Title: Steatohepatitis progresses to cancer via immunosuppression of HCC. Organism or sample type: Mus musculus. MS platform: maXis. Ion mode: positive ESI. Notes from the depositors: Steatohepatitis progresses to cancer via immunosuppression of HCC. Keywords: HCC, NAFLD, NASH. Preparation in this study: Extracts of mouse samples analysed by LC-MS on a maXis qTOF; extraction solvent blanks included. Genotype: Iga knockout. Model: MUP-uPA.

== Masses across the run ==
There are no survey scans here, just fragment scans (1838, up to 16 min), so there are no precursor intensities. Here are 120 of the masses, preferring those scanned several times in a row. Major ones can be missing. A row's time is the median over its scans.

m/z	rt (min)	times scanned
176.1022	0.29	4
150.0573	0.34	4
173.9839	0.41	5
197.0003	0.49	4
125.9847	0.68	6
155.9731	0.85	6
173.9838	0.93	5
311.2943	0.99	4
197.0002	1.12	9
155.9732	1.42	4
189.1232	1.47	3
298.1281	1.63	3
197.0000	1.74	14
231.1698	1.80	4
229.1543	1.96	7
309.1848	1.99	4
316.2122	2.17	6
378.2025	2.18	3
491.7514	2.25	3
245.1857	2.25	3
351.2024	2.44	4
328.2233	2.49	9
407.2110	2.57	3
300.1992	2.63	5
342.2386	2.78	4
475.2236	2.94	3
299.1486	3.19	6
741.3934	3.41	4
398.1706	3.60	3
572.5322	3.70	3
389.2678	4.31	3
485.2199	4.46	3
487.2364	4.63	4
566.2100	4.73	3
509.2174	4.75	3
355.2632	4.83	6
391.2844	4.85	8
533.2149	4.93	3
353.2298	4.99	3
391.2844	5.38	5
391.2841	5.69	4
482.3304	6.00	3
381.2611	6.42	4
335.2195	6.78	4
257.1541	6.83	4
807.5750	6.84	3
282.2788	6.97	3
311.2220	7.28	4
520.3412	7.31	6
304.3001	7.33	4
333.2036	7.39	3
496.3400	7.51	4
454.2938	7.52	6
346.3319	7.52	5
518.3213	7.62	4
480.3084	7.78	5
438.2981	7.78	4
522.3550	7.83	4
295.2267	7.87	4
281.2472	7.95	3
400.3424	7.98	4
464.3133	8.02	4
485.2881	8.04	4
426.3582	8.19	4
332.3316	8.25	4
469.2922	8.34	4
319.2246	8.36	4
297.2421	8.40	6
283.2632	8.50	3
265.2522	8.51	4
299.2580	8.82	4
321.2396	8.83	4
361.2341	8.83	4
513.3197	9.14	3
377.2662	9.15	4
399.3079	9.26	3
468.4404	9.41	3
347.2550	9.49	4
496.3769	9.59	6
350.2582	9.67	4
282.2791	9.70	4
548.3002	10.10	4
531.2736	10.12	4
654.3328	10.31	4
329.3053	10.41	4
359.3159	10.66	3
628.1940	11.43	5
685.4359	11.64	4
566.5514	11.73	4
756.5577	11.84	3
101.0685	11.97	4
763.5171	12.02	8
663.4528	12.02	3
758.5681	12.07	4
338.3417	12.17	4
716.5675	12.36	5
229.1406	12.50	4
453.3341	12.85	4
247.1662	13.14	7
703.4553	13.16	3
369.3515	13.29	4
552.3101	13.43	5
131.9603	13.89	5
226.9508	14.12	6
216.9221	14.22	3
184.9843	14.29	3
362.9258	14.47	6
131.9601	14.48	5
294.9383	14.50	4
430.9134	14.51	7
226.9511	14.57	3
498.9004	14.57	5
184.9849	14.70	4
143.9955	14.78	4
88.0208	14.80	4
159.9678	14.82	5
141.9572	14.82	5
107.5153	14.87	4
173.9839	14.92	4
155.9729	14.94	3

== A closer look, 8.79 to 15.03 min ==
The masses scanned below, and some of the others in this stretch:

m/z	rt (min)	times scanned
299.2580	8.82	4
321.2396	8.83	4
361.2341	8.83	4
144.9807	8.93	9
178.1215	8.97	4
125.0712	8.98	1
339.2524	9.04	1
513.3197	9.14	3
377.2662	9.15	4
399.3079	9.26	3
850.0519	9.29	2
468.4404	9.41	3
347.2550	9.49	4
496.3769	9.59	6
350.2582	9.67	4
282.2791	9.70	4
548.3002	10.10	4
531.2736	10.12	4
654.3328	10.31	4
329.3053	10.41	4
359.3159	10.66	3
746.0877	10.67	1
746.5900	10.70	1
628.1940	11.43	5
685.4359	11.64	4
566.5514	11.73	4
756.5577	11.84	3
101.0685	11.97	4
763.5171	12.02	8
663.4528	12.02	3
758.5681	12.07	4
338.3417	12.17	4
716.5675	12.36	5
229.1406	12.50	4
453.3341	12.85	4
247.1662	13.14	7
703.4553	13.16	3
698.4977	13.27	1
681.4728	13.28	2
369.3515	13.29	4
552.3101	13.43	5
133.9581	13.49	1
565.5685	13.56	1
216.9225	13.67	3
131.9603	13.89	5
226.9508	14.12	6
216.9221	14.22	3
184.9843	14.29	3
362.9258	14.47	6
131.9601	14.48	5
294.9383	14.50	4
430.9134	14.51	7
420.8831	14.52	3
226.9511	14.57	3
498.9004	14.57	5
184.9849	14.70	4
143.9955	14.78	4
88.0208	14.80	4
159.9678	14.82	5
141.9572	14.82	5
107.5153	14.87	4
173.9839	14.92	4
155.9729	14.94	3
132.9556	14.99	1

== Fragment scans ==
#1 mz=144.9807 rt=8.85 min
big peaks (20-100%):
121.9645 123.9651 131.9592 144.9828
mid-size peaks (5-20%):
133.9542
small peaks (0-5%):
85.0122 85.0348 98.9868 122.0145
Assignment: Likely inorganic or metal-containing ion. Confidence 0.80.

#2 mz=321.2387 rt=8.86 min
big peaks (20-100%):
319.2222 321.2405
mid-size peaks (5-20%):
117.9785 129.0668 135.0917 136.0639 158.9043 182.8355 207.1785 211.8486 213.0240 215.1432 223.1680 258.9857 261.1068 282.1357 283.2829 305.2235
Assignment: The ion is C18H34NaO3+. Another ion of the same compound would help confirm this.

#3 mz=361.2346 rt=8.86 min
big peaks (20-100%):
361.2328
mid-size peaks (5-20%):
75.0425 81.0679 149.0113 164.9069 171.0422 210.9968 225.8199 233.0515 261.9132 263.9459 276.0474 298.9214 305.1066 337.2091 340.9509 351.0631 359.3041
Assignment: Ion formula probably C20H34NaO4+. This scan alone may not settle the call. Some main peaks are unassigned, so the spectrum may be mixed.

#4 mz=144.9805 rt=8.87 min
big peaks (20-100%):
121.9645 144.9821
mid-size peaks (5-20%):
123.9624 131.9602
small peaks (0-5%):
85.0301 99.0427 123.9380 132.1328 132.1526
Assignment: Likely inorganic or metal-containing ion. Confidence 0.80.

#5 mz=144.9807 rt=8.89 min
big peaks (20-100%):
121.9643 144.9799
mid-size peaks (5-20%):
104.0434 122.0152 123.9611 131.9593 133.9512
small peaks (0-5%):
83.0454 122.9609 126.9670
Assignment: Likely inorganic or metal-containing ion. Confidence 0.80.

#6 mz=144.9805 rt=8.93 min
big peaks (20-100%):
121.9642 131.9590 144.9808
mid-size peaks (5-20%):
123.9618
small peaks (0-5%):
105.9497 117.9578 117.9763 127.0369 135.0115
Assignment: Likely inorganic or metal-containing ion. Confidence 0.80.

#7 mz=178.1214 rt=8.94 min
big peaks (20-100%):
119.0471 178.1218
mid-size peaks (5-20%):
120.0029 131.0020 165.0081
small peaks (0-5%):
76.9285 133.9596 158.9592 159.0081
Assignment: The ion is C11H16NO+. This scan alone may not settle the call.

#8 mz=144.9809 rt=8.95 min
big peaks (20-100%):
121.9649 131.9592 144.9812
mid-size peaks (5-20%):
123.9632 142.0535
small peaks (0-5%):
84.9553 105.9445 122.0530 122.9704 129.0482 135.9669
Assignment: Likely inorganic or metal-containing ion. Confidence 0.80.

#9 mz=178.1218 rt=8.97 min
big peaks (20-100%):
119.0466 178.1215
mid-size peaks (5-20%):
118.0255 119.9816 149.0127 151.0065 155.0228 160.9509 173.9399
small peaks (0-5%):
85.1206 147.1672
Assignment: The ion is C11H16NO+. This scan alone may not settle the call.

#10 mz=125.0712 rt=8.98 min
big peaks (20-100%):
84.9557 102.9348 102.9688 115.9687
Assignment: Ion formula probably C6H9N2O+.

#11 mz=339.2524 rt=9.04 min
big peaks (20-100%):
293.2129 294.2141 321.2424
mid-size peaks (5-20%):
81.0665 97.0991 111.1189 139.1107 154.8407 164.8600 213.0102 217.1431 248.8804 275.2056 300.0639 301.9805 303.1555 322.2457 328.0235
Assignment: Ion formula probably C20H35O4+. Some main peaks are unassigned, so the spectrum may be mixed.

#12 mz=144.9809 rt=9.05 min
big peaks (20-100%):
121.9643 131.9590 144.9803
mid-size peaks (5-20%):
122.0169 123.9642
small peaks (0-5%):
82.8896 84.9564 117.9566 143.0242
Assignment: Likely inorganic or metal-containing ion. Confidence 0.80.

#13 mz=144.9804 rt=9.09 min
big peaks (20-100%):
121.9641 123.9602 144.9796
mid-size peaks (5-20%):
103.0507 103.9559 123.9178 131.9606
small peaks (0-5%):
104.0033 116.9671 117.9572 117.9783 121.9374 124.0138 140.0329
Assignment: Likely inorganic or metal-containing ion. Confidence 0.80.

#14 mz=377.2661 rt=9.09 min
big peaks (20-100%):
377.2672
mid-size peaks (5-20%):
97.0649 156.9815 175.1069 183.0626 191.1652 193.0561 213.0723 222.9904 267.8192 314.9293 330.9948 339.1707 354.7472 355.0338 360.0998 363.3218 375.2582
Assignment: Ion formula probably C23H37O4+. This scan alone may not settle the call.

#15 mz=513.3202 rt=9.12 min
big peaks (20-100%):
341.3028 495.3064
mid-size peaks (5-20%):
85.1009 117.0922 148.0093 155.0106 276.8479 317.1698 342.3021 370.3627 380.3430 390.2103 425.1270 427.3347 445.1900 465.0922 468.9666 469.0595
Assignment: A weak lead: LPG 18:0, C24H49O9P, [M+H]+. This scan alone may not settle the call. Confidence 0.69.
Fragment ions:
  495.3064 = C24H48O8P+ (loss of H2O)
  341.3028 = C21H41O3+
  317.1698 = C12H30O7P+
  85.1009 = C6H13+

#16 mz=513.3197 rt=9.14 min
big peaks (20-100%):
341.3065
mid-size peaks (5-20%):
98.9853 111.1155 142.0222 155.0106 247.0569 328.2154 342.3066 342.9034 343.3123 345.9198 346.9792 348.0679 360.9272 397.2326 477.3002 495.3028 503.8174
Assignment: The ion is C24H50O9P+.

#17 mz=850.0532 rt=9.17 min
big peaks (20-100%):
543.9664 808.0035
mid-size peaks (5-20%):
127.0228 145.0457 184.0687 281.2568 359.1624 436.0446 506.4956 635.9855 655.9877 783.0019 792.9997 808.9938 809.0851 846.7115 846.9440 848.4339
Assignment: Losses from the precursor: C3H6 to 808.0035. Formula: undetermined. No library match.

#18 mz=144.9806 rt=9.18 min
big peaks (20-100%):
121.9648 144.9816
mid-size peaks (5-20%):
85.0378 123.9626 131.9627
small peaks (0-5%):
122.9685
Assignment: Likely inorganic or metal-containing ion. Confidence 0.80.

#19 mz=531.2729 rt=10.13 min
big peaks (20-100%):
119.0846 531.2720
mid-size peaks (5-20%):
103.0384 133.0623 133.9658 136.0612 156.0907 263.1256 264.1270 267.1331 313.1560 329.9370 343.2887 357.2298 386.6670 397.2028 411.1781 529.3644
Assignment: By mass alone: 119.0846 C9H11+, 103.0384 C4H7O3+. Formula: undetermined. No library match.

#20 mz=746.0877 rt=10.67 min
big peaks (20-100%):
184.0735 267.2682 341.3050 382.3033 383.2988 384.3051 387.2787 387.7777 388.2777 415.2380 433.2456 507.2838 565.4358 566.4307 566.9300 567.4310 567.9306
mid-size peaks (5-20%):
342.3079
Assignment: Formula: undetermined. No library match.

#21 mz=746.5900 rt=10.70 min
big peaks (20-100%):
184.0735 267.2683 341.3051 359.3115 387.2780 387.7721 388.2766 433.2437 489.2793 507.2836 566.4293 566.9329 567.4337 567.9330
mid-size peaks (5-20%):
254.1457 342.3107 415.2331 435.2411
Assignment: Ion formula probably C41H82N2O7P+. The selected precursor is its M+1 isotope peak.

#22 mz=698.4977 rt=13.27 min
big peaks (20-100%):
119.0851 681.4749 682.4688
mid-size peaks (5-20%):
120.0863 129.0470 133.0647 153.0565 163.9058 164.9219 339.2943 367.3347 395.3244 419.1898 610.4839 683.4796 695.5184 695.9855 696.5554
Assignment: By mass alone: 119.0851 C9H11+. Formula: undetermined. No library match.

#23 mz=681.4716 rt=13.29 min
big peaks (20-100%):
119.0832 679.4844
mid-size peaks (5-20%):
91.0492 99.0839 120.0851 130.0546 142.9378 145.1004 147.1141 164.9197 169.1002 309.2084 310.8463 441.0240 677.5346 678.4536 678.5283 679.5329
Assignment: By mass alone: 169.1002 C13H13+, 145.1004 C11H13+. Formula: undetermined. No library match.

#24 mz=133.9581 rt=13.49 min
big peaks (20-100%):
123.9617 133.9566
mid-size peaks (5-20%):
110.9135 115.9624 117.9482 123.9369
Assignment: Likely inorganic or metal-containing ion. Confidence 0.80.

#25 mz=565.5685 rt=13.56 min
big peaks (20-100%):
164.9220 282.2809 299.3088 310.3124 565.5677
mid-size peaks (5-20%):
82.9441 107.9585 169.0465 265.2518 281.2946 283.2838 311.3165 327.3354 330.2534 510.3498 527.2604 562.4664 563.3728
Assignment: The ion is C36H73N2O2+. This scan alone may not settle the call.

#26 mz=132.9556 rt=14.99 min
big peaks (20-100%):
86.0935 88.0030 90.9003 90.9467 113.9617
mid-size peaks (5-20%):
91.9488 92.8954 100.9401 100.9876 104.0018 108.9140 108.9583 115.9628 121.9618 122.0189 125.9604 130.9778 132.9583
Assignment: Likely inorganic or metal-containing ion. Confidence 0.80.

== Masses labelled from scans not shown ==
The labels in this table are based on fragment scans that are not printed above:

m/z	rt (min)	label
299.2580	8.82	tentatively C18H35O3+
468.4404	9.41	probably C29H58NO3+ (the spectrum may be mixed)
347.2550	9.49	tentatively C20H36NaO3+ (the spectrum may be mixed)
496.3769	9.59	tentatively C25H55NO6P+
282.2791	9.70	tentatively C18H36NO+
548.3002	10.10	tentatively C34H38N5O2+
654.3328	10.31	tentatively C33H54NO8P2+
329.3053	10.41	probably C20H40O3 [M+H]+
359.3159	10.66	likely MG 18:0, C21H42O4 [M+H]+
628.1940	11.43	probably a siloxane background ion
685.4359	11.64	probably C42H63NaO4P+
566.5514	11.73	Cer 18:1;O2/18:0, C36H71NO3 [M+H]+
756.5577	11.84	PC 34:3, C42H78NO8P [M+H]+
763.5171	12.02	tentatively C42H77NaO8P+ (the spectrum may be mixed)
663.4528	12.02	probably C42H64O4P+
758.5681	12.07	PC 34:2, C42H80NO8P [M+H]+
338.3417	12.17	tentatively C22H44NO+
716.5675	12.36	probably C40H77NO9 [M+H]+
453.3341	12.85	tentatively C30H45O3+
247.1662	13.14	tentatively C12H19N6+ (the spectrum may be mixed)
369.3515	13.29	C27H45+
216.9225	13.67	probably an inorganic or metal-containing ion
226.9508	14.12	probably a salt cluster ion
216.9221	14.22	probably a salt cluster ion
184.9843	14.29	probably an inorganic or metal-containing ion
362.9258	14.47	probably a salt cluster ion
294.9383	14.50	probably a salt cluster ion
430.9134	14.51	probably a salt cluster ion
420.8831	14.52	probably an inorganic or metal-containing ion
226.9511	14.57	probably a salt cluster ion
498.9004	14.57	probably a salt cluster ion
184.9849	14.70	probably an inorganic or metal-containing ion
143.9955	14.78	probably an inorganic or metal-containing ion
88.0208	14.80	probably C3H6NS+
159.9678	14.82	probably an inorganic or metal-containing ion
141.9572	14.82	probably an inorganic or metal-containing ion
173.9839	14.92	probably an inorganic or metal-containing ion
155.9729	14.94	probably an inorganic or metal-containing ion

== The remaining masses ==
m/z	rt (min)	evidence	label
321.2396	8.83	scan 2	probably C18H34NaO3+
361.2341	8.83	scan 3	tentatively C20H34NaO4+ (the spectrum may be mixed)
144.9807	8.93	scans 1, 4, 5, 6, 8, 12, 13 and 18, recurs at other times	probably an inorganic or metal-containing ion (perhaps background, or a peak's tail)
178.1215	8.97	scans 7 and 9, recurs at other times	probably C11H16NO+ (perhaps background, or a peak's tail)
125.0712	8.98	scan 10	tentatively C6H9N2O+
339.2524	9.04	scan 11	tentatively C20H35O4+ (the spectrum may be mixed)
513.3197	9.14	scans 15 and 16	tentatively LPG 18:0, C24H49O9P [M+H]+
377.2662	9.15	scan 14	tentatively C23H37O4+
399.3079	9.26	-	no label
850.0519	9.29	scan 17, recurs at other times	no label (perhaps background, or a peak's tail)
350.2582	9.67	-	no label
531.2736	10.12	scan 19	no label
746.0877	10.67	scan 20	no label
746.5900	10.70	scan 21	perhaps an isotope peak of C41H82N2O7P+
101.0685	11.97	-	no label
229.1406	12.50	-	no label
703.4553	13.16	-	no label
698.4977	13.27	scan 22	no label
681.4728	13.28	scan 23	no label
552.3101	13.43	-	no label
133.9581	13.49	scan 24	probably an inorganic or metal-containing ion
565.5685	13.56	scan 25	probably C36H73N2O2+
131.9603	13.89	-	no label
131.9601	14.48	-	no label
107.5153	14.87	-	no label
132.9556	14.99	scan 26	probably an inorganic or metal-containing ion